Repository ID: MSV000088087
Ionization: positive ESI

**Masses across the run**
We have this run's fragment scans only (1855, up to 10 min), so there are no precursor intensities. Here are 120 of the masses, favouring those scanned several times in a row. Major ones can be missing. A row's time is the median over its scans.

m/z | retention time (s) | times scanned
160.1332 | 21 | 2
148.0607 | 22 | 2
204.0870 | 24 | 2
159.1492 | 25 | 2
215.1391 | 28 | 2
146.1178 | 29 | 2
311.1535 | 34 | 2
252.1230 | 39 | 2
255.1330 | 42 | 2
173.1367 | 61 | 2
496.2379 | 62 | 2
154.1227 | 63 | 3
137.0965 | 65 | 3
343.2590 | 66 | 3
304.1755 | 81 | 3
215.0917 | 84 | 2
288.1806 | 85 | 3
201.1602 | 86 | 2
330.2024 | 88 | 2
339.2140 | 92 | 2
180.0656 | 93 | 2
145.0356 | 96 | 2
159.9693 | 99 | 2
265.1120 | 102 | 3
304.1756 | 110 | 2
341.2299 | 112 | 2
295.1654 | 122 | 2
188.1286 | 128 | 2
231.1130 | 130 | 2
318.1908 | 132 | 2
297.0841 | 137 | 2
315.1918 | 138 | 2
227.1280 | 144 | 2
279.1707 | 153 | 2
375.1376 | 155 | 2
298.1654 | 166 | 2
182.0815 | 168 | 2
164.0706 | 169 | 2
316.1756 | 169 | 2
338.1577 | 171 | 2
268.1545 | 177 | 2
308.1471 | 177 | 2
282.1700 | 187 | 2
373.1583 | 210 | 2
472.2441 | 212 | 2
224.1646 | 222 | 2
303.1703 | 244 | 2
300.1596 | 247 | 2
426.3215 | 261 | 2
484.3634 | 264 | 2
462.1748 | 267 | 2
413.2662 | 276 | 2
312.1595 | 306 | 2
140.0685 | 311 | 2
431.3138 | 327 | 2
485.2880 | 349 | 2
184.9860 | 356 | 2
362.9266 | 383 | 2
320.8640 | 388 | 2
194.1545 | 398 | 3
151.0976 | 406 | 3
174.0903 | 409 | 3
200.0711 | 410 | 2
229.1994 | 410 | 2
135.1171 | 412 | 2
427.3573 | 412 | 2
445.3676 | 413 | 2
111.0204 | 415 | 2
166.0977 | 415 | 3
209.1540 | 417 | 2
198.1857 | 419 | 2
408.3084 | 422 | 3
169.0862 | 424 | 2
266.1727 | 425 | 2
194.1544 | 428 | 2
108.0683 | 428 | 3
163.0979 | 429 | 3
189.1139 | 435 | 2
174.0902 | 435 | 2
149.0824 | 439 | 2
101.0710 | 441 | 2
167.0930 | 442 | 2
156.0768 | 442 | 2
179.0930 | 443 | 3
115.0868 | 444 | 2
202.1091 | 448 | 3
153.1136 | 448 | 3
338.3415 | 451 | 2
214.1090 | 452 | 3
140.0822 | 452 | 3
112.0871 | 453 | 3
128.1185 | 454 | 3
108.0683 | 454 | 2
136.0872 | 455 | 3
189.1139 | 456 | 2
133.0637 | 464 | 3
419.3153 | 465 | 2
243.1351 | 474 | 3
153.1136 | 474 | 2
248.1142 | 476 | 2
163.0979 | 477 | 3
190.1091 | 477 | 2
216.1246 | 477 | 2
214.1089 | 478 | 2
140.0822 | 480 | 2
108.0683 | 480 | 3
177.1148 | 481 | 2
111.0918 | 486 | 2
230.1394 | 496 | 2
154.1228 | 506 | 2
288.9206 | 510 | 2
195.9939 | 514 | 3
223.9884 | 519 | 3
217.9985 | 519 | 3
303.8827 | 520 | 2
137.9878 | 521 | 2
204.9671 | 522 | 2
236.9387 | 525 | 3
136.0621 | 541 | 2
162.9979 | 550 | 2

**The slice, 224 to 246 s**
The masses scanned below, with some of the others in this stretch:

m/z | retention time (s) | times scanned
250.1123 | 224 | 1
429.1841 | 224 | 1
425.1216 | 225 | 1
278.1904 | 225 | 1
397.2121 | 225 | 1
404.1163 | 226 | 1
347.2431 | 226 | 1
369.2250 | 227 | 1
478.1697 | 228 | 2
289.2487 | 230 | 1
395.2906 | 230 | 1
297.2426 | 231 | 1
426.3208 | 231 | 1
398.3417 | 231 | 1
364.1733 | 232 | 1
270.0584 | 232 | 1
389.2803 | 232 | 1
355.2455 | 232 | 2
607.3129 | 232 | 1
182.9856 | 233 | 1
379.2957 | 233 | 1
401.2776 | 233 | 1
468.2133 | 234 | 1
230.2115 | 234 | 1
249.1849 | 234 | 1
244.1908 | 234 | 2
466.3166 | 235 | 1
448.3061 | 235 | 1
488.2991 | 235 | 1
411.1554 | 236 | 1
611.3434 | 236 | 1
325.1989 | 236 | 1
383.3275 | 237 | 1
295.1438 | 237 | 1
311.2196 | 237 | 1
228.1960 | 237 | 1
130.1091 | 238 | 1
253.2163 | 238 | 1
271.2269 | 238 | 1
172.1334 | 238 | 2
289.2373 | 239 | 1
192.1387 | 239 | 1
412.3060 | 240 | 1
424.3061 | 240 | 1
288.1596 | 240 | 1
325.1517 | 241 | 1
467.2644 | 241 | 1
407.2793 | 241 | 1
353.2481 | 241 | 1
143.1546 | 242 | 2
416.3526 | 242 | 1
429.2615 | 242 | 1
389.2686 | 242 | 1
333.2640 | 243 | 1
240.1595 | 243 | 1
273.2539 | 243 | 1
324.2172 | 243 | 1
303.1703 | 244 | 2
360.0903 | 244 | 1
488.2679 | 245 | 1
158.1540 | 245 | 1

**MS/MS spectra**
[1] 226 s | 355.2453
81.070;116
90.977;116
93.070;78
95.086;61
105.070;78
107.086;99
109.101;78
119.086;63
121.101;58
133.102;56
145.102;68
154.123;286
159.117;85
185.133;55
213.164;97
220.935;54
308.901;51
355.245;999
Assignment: Small ions: 159.117 C12H15+, 154.123 C9H16NO+, 145.102 C11H13+, 133.102 C10H13+, 121.101 C9H13+, 119.086 C9H11+, 109.101 C8H13+, 107.086 C8H11+, 105.070 C8H9+, 95.086 C7H11+, 93.070 C7H9+, 81.070 C6H9+. Formula: undetermined. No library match.

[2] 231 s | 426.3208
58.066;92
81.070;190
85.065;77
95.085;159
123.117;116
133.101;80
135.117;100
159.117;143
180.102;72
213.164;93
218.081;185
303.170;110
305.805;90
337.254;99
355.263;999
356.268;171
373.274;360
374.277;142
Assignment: [M+NH4]+ of C24H40O5; best candidate, uncertain: Muricholic acid, CC(CCC(=O)O)C1CCC2C3C(O)C(O)C4CC(O)CCC4(C)C3CCC12C.
Assigned peaks:
- 81.070 C6H9+
- 85.065 C5H9O+
- 95.085 C7H11+
- 123.117 C9H15+
- 133.101 C10H13+
- 135.117 C10H15+
- 159.117 C12H15+
- 180.102 C10H14NO2+
- 213.164 C16H21+
- 337.254 C24H33O+
- 355.263 C24H35O2+
- 373.274 C24H37O3+ loss of 2 H2O + NH3
Possible structures for C24H40O5 [M+NH4]+ (probability):
- Muricholic acid, CC(CCC(=O)O)C1CCC2C3C(O)C(O)C4CC(O)CCC4(C)C3CCC12C 58%
- cholic acid, CC(CCC(=O)O)C1CCC2C3C(O)CC4CC(O)CCC4(C)C3CC(O)C12C 11%
- something else 31%

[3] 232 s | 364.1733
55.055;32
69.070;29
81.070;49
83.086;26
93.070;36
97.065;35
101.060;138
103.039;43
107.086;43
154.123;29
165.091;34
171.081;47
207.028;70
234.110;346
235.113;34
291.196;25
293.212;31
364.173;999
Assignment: Tentative composition C17H27NNaO6+.
Assigned peaks:
- 55.055 C4H7+
- 69.070 C5H9+
- 81.070 C6H9+
- 83.086 C6H11+
- 93.070 C7H9+
- 97.065 C6H9O+
- 101.060 C5H9O2+
- 103.039 C4H7O3+
- 107.086 C8H11+
- 154.123 C9H16NO+
- 165.091 C10H13O2+
- 171.081 C12H11O+
- 234.110 C11H17NNaO3+
- 364.173 C17H27NNaO6+ (precursor)

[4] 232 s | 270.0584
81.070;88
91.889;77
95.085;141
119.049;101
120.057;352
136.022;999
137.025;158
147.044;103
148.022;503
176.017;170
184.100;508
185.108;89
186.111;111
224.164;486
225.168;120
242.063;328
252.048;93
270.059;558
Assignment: Likely formula C15H11NO2S ([M+H]+, ion C15H12NO2S+).
Assigned peaks:
- 119.049 C8H7O+
- 120.057 C8H8O+•
- 136.022 C7H6NS+
- 147.044 C9H7O2+
- 148.022 C8H6NS+
- 176.017 C9H6NOS+ loss of C6H6O
- 242.063 C14H12NOS+ loss of CO
- 252.048 C15H10NOS+ loss of H2O
- 270.059 C15H12NO2S+ (precursor)

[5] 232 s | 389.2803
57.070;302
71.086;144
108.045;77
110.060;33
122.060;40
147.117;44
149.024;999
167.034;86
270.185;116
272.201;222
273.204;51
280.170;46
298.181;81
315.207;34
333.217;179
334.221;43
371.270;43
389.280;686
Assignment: Likely formula C23H36N2O3 ([M+H]+, ion C23H37N2O3+).
Assigned peaks:
- 57.070 C4H9+
- 71.086 C5H11+
- 108.045 C6H6NO+
- 122.060 C7H8NO+
- 147.117 C11H15+
- 149.024 C8H5O3+
- 270.185 C18H24NO+
- 272.201 C18H26NO+
- 333.217 C19H29N2O3+ loss of C4H8
- 371.270 C23H35N2O2+ loss of H2O
- 389.280 C23H37N2O3+ (precursor)
Possible structures for C23H36N2O3 [M+H]+ (probability):
- CC(C)(C)NC(=O)C1(O)CCC2C3CCC4NC(=O)C=CC4(C)C3CCC21C 9%
- CC(C)(C)NC(=O)C1CCC2C3CC(O)C4NC(=O)C=CC4(C)C3CCC12C 4%
- CC(C)(C)NC(=O)C1CC(O)C2C3CCC4NC(=O)C=CC4(C)C3CCC12C 4%
- something else 83%

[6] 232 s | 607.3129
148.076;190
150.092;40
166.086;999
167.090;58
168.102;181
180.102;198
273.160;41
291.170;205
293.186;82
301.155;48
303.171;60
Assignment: The ion is C33H43N4O7+. Class: Tetrapyrroles and derivatives.
Assigned peaks:
- 148.076 C9H10NO+
- 150.092 C9H12NO+
- 166.086 C9H12NO2+
- 168.102 C9H14NO2+
- 180.102 C10H14NO2+
- 273.160 C16H21N2O2+
- 291.170 C16H23N2O3+
- 293.186 C16H25N2O3+
- 301.155 C17H21N2O3+
- 303.171 C17H23N2O3+

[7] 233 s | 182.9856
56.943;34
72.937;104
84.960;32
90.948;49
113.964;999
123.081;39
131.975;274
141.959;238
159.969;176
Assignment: Likely inorganic or metal-containing ion.

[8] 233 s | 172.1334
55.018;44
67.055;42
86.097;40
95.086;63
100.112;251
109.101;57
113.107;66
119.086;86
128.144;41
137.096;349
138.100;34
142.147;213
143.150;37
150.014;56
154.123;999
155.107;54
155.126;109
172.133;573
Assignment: Level 3: C9H17NO2 | [M+H]+ | gabapentin or isomer | NCC1(CC(=O)O)CCCCC1.
Assigned peaks:
- 55.018 C3H3O+
- 67.055 C5H7+
- 95.086 C7H11+ loss of C2H7NO2
- 109.101 C8H13+ loss of CH5NO2
- 119.086 C9H11+ loss of 2 H2O + NH3
- 137.096 C9H13O+ loss of H2O + NH3
- 154.123 C9H16NO+ loss of H2O
- 155.107 C9H15O2+ loss of NH3
- 172.133 C9H18NO2+ (precursor)

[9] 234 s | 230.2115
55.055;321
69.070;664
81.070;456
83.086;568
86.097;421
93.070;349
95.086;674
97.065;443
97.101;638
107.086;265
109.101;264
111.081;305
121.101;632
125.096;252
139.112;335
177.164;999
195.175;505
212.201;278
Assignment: The ion is C13H28NO2+.
Assigned peaks:
- 55.055 C4H7+
- 69.070 C5H9+
- 81.070 C6H9+
- 83.086 C6H11+
- 86.097 C5H12N+
- 93.070 C7H9+
- 95.086 C7H11+
- 97.065 C6H9O+
- 97.101 C7H13+
- 107.086 C8H11+
- 109.101 C8H13+
- 111.081 C7H11O+
- 121.101 C9H13+
- 125.096 C8H13O+
- 177.164 C13H21+ loss of 2 H2O + NH3
- 195.175 C13H23O+ loss of H2O + NH3
- 212.201 C13H26NO+ loss of H2O

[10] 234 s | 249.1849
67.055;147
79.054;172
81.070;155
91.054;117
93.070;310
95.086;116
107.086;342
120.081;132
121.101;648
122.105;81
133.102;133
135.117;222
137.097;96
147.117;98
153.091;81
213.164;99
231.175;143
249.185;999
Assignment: Precursor ion composition C16H25O2+; no structure assigned.
Assigned peaks:
- 67.055 C5H7+
- 79.054 C6H7+
- 81.070 C6H9+
- 91.054 C7H7+
- 93.070 C7H9+
- 95.086 C7H11+
- 107.086 C8H11+
- 121.101 C9H13+
- 133.102 C10H13+
- 135.117 C10H15+
- 137.097 C9H13O+
- 147.117 C11H15+
- 153.091 C9H13O2+ loss of C7H12
- 213.164 C16H21+ loss of 2 H2O
- 231.175 C16H23O+ loss of H2O
- 249.185 C16H25O2+ (precursor)

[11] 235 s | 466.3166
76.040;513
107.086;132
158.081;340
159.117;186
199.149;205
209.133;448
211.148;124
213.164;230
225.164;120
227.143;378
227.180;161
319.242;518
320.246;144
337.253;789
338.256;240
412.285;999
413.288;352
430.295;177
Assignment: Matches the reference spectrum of glycocholic acid. Formula C26H43NO6, ion [M+H]+, structure CC(CCC(=O)NCC(=O)O)C1CCC2C3C(O)CC4CC(O)CCC4(C)C3CC(O)C12C.
Assigned peaks:
- 76.040 C2H6NO2+
- 107.086 C8H11+
- 158.081 C7H12NO3+ (*C(C)CCC(=O)NCC(=O)O)
- 159.117 C12H15+
- 199.149 C15H19+
- 209.133 C16H17+
- 211.148 C16H19+
- 213.164 C16H21+
- 225.164 C17H21+
- 227.143 C16H19O+
- 227.180 C17H23+
- 319.242 C24H31+
- 337.253 C24H33O+
- 412.285 C26H38NO3+ loss of 3 H2O
- 430.295 C26H40NO4+ loss of 2 H2O

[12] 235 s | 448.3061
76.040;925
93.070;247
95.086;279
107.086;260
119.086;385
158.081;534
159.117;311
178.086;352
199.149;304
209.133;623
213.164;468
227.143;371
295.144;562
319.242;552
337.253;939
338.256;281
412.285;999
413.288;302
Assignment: Appears at about the same time as scan 11, and together they fit one molecule, C26H43NO6, as [M+H]+ there and [M+H-H2O]+ here. That would make the ion C26H42NO5+.
Assigned peaks:
- 76.040 C2H6NO2+
- 93.070 C7H9+
- 95.086 C7H11+
- 107.086 C8H11+
- 119.086 C9H11+
- 158.081 C7H12NO3+
- 159.117 C12H15+
- 178.086 C10H12NO2+
- 199.149 C15H19+
- 209.133 C16H17+
- 213.164 C16H21+
- 227.143 C16H19O+
- 319.242 C24H31+
- 337.253 C24H33O+
- 412.285 C26H38NO3+ loss of 2 H2O

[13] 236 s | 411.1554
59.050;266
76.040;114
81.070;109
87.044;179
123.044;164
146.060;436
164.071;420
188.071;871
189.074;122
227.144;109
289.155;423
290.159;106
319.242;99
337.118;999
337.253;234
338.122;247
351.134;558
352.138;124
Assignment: The ion is C22H23N2O6+.
Assigned peaks:
- 59.050 C3H7O+
- 76.040 C2H6NO2+
- 81.070 C6H9+
- 87.044 C4H7O2+
- 123.044 C7H7O2+
- 146.060 C9H8NO+
- 164.071 C9H10NO2+
- 188.071 C11H10NO2+
- 227.144 C16H19O+
- 337.118 C19H17N2O4+ loss of C3H6O2
- 351.134 C20H19N2O4+ loss of C2H4O2

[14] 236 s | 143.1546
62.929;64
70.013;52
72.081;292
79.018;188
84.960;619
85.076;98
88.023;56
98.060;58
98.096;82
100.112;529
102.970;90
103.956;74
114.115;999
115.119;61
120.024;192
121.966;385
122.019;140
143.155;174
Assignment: Likely formula C8H18N2 ([M+H]+, ion C8H19N2+).
Assigned peaks:
- 72.081 C4H10N+ loss of C4H9N
- 85.076 C4H9N2+ loss of C4H10
- 98.096 C6H12N+ loss of C2H7N
- 100.112 C6H14N+ loss of C2H5N
- 143.155 C8H19N2+ (precursor)

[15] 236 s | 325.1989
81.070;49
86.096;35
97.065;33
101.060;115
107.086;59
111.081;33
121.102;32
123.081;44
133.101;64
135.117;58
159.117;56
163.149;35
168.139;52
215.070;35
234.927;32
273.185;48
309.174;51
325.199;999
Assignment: Small ions: 168.139 C10H18NO+, 163.149 C12H19+, 159.117 C12H15+, 135.117 C10H15+, 133.101 C10H13+, 123.081 C8H11O+, 111.081 C7H11O+, 107.086 C8H11+, 101.060 C5H9O2+, 97.065 C6H9O+, 86.096 C5H12N+, 81.070 C6H9+. Commonly read as 86.096 (leucine or isoleucine immonium), though other structures fit. Formula: undetermined. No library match.

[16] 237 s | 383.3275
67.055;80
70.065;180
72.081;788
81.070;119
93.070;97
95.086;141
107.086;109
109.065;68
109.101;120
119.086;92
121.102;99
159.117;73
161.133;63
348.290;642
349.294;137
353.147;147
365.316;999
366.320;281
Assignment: Likely formula C22H42N2O3 ([M+H]+, ion C22H43N2O3+).
Assigned peaks:
- 67.055 C5H7+
- 70.065 C4H8N+
- 72.081 C4H10N+
- 81.070 C6H9+
- 93.070 C7H9+
- 95.086 C7H11+
- 107.086 C8H11+
- 109.065 C7H9O+
- 109.101 C8H13+
- 119.086 C9H11+
- 121.102 C9H13+
- 159.117 C12H15+
- 161.133 C12H17+
- 348.290 C22H38NO2+ loss of H2O + NH3
- 365.316 C22H41N2O2+ loss of H2O

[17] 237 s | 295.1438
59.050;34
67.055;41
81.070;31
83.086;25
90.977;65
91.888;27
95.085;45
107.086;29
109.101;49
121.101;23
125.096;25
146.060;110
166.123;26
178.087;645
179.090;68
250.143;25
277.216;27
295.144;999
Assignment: Small ions: 109.101 C8H13+, 95.085 C7H11+, 67.055 C5H7+, 59.050 C3H7O+. Candidate ion formulas, none certain: C18H19N2O2+, score 0.23. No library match.

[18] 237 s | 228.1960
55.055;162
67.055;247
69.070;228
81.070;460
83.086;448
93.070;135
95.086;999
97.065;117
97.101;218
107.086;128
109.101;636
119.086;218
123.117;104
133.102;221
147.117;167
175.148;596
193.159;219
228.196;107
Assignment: The ion is C13H26NO2+.
Assigned peaks:
- 55.055 C4H7+
- 67.055 C5H7+
- 69.070 C5H9+
- 81.070 C6H9+
- 83.086 C6H11+
- 93.070 C7H9+
- 95.086 C7H11+
- 97.065 C6H9O+
- 97.101 C7H13+
- 107.086 C8H11+
- 109.101 C8H13+
- 119.086 C9H11+
- 123.117 C9H15+
- 133.102 C10H13+
- 147.117 C11H15+
- 175.148 C13H19+ loss of 2 H2O + NH3
- 193.159 C13H21O+ loss of H2O + NH3
- 228.196 C13H26NO2+ (precursor)

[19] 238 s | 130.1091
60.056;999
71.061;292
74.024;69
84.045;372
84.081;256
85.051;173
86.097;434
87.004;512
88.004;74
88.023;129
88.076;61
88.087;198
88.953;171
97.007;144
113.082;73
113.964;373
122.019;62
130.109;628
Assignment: Likely formula C4H11N5 ([M+H]+, ion C4H12N5+).

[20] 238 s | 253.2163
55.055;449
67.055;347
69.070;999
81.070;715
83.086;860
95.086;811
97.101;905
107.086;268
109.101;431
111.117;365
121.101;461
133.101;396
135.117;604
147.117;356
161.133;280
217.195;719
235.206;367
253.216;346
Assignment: The ion is C16H29O2+. Class: Fatty Acyls.
Assigned peaks:
- 55.055 C4H7+
- 67.055 C5H7+
- 69.070 C5H9+
- 81.070 C6H9+
- 83.086 C6H11+
- 95.086 C7H11+
- 97.101 C7H13+
- 107.086 C8H11+
- 109.101 C8H13+
- 111.117 C8H15+
- 121.101 C9H13+
- 133.101 C10H13+
- 135.117 C10H15+
- 217.195 C16H25+ loss of 2 H2O
- 235.206 C16H27O+ loss of H2O
- 253.216 C16H29O2+ (precursor)

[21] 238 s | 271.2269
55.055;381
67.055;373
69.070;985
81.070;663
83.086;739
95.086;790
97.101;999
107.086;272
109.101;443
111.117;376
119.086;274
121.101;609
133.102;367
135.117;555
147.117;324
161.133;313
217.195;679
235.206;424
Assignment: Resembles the [M+H]+ spectrum of 16-hydroxypalmitic acid (O=C(O)CCCCCCCCCCCCCCCO, m/z 273.2424); the precursor differs by -H2. Formula C16H30O3, [M+H]+. Likely change: two fewer hydrogens (one more ring or double bond). The formula is firmer than the structure.
Assigned peaks:
- 55.055 C4H7+
- 67.055 C5H7+
- 69.070 C5H9+
- 81.070 C6H9+
- 83.086 C6H11+
- 95.086 C7H11+
- 97.101 C7H13+
- 107.086 C8H11+
- 109.101 C8H13+
- 111.117 C8H15+
- 119.086 C9H11+
- 121.101 C9H13+
- 133.102 C10H13+
- 135.117 C10H15+
- 147.117 C11H15+
- 217.195 C16H25+ loss of 3 H2O
- 235.206 C16H27O+ loss of 2 H2O

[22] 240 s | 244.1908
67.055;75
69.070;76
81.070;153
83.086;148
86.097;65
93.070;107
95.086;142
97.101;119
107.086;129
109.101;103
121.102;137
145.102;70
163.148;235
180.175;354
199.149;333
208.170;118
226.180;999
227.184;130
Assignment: Likely formula C13H25NO3 ([M+H]+, ion C13H26NO3+).
Assigned peaks:
- 67.055 C5H7+
- 69.070 C5H9+
- 81.070 C6H9+
- 83.086 C6H11+
- 86.097 C5H12N+
- 93.070 C7H9+
- 95.086 C7H11+
- 97.101 C7H13+
- 107.086 C8H11+
- 109.101 C8H13+
- 121.102 C9H13+
- 145.102 C11H13+
- 163.148 C12H19+
- 180.175 C12H22N+ loss of CH2O2 + H2O
- 208.170 C13H22NO+ loss of 2 H2O
- 226.180 C13H24NO2+ loss of H2O
Possible structures for C13H25NO3 [M+H]+ (probability):
- 13-amino-13-oxotridecanoic acid, NC(=O)CCCCCCCCCCCC(=O)O (in silico) 21%
- something else 79%

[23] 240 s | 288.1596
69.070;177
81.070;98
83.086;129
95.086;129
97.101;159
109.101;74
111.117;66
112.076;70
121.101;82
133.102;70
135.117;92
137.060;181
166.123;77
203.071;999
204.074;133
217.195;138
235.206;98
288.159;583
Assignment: The ion is C17H22NO3+.
Assigned peaks:
- 69.070 C5H9+
- 81.070 C6H9+
- 83.086 C6H11+
- 95.086 C7H11+
- 97.101 C7H13+
- 109.101 C8H13+
- 111.117 C8H15+
- 112.076 C6H10NO+
- 121.101 C9H13+
- 133.102 C10H13+
- 135.117 C10H15+
- 137.060 C8H9O2+
- 166.123 C10H16NO+
- 203.071 C12H11O3+ loss of C5H11N
- 288.159 C17H22NO3+ (precursor)

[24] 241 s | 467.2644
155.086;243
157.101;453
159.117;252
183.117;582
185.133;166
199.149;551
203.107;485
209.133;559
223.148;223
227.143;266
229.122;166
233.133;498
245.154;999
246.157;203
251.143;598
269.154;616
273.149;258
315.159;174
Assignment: Likely formula C25H38O8 ([M+H]+, ion C25H39O8+).
Assigned peaks:
- 155.086 C12H11+
- 157.101 C12H13+
- 159.117 C12H15+
- 183.117 C14H15+
- 185.133 C14H17+
- 199.149 C15H19+
- 203.107 C13H15O2+
- 209.133 C16H17+
- 223.148 C17H19+
- 227.143 C16H19O+
- 229.122 C15H17O2+
- 233.133 C18H17+
- 245.154 C16H21O2+
- 251.143 C18H19O+
- 273.149 C17H21O3+

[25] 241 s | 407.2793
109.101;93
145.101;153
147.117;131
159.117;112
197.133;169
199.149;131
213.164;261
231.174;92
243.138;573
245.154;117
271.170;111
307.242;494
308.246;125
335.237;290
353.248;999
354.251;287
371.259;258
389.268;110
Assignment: [M+H]+, C24H38O5, CC(CCC(=O)O)C1CCC2C3C(O)CC4CC(O)CCC4(C)C3CC(=O)C12C, 3-alpha-7-beta-12-keto [level 2].
Assigned peaks:
- 109.101 C8H13+
- 145.101 C11H13+
- 147.117 C11H15+
- 159.117 C12H15+
- 197.133 C15H17+
- 199.149 C15H19+
- 213.164 C16H21+
- 231.174 C16H23O+
- 245.154 C16H21O2+
- 307.242 C23H31+
- 335.237 C24H31O+
- 353.248 C24H33O2+ loss of 3 H2O
- 371.259 C24H35O3+ loss of 2 H2O
- 389.268 C24H37O4+ loss of H2O

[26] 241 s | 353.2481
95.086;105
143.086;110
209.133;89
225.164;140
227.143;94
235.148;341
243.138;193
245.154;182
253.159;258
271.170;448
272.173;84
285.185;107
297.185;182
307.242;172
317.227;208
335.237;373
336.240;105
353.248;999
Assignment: The ion is C24H33O2+. May be an in-source fragment.
Assigned peaks:
- 95.086 C7H11+
- 143.086 C11H11+
- 209.133 C16H17+
- 225.164 C17H21+
- 227.143 C16H19O+
- 235.148 C18H19+
- 243.138 C16H19O2+
- 245.154 C16H21O2+
- 253.159 C18H21O+
- 271.170 C18H23O2+ loss of C6H10
- 285.185 C19H25O2+ loss of C5H8
- 297.185 C20H25O2+ loss of C4H8
- 307.242 C23H31+ loss of CH2O2
- 317.227 C24H29+ loss of 2 H2O
- 335.237 C24H31O+ loss of H2O
- 353.248 C24H33O2+ (precursor)

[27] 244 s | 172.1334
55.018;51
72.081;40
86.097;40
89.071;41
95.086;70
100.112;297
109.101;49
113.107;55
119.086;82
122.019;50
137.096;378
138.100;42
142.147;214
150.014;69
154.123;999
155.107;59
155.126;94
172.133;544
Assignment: Tentative: gabapentin (C9H17NO2, [M+H]+), NCC1(CC(=O)O)CCCCC1, or a close isomer.
Assigned peaks:
- 55.018 C3H3O+
- 95.086 C7H11+ loss of C2H7NO2
- 109.101 C8H13+ loss of CH5NO2
- 119.086 C9H11+ loss of 2 H2O + NH3
- 137.096 C9H13O+ loss of H2O + NH3
- 154.123 C9H16NO+ loss of H2O
- 155.107 C9H15O2+ loss of NH3
- 172.133 C9H18NO2+ (precursor)

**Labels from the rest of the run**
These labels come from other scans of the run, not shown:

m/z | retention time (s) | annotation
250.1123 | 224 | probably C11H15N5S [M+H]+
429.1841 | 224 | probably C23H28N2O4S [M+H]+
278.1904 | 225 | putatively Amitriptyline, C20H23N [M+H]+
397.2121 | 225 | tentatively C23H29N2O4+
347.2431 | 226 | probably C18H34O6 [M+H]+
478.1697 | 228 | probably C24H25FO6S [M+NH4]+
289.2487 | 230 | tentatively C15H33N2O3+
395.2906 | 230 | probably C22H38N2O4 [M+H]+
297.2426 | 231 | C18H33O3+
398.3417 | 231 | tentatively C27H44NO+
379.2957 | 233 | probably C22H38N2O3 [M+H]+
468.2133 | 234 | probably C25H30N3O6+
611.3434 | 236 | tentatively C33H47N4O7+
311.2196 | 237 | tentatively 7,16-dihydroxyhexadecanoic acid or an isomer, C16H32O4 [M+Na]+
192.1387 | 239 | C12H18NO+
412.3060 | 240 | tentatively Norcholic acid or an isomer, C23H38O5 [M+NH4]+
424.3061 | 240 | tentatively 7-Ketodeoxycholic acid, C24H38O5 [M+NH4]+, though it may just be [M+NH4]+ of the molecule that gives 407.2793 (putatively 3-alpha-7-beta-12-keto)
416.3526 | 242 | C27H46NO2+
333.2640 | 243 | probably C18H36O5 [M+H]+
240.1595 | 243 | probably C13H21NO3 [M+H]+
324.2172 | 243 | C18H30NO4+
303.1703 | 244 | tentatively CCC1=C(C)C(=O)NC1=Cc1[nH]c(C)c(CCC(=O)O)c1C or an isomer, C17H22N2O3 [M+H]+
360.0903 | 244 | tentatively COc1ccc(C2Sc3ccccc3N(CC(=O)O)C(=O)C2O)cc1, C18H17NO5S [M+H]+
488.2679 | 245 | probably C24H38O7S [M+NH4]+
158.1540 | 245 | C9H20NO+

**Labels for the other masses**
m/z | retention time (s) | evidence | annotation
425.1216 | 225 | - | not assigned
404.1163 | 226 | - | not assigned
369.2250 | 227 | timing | probably [M+Na]+ of the molecule that gives 347.2431 (C18H34O6)
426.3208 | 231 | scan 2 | tentatively Muricholic acid, C24H40O5 [M+NH4]+
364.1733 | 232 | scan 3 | tentatively C17H27NNaO6+
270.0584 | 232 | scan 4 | probably C15H11NO2S [M+H]+
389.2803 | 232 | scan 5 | probably C23H36N2O3 [M+H]+
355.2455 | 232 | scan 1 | not assigned
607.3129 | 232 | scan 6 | C33H43N4O7+
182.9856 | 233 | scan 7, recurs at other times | probably an inorganic or metal-containing ion (perhaps background, or a peak's tail)
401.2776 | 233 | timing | probably [M+Na]+ of the molecule that gives 379.2957 (C22H38N2O3)
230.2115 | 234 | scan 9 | C13H28NO2+
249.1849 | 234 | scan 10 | C16H25O2+
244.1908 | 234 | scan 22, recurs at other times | probably C13H25NO3 [M+H]+ (perhaps background, or a peak's tail)
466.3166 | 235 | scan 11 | putatively glycocholic acid, C26H43NO6 [M+H]+
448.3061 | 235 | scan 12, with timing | probably [M+H-H2O]+ of the molecule that gives 466.3166 (putatively glycocholic acid)
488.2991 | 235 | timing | probably [M+Na]+ of the molecule that gives 466.3166 (putatively glycocholic acid)
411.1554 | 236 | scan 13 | C22H23N2O6+
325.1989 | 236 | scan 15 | not assigned
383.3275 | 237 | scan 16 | probably C22H42N2O3 [M+H]+
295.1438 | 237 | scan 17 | not assigned
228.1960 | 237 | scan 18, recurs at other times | C13H26NO2+ (perhaps background, or a peak's tail)
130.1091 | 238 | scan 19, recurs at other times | probably C4H11N5 [M+H]+ (perhaps background, or a peak's tail)
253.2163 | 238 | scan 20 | C16H29O2+
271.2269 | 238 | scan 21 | probably C16H30O3 [M+H]+
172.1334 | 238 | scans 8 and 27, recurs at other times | tentatively gabapentin or an isomer, C9H17NO2 [M+H]+ (perhaps background, or a peak's tail)
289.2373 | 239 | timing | probably [M+H]+ of the molecule that gives 311.2196 (tentatively 7,16-dihydroxyhexadecanoic acid or an isomer)
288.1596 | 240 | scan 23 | C17H22NO3+
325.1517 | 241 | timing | probably [M+Na]+ of the molecule that gives 303.1703 (tentatively CCC1=C(C)C(=O)NC1=Cc1[nH]c(C)c(CCC(=O)O)c1C or an isomer)
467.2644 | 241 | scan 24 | probably C25H38O8 [M+H]+
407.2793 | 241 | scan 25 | putatively 3-alpha-7-beta-12-keto, C24H38O5 [M+H]+
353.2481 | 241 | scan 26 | C24H33O2+
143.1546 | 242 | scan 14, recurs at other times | probably C8H18N2 [M+H]+ (perhaps background, or a peak's tail)
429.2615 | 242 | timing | probably [M+Na]+ of the molecule that gives 407.2793 (putatively 3-alpha-7-beta-12-keto)
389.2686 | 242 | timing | probably [M+H-H2O]+ of the molecule that gives 407.2793 (putatively 3-alpha-7-beta-12-keto)
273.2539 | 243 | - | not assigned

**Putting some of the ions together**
- At 226 s, 2 masses probably come from one molecule, C18H34O6: 347.2431 [M+H]+ and 369.2250 [M+Na]+.
- At 233 s, 2 masses probably come from one molecule, C22H38N2O3: 379.2957 [M+H]+ and 401.2776 [M+Na]+.
- At 235 s, 3 masses probably come from one molecule, putatively glycocholic acid (C26H43NO6): 466.3166 [M+H]+, 488.2991 [M+Na]+ and 448.3061 [M+H-H2O]+.
- At 237 s, 2 masses probably come from one molecule, tentatively 7,16-dihydroxyhexadecanoic acid or an isomer (C16H32O4): 311.2196 [M+Na]+ and 289.2373 [M+H]+.
- At 241 s, 3 masses probably come from one molecule, putatively 3-alpha-7-beta-12-keto (C24H38O5): 407.2793 [M+H]+, 429.2615 [M+Na]+ and 389.2686 [M+H-H2O]+.
- At 244 s, 2 masses probably come from one molecule, tentatively CCC1=C(C)C(=O)NC1=Cc1[nH]c(C)c(CCC(=O)O)c1C or an isomer (C17H22N2O3): 303.1703 [M+H]+ and 325.1517 [M+Na]+.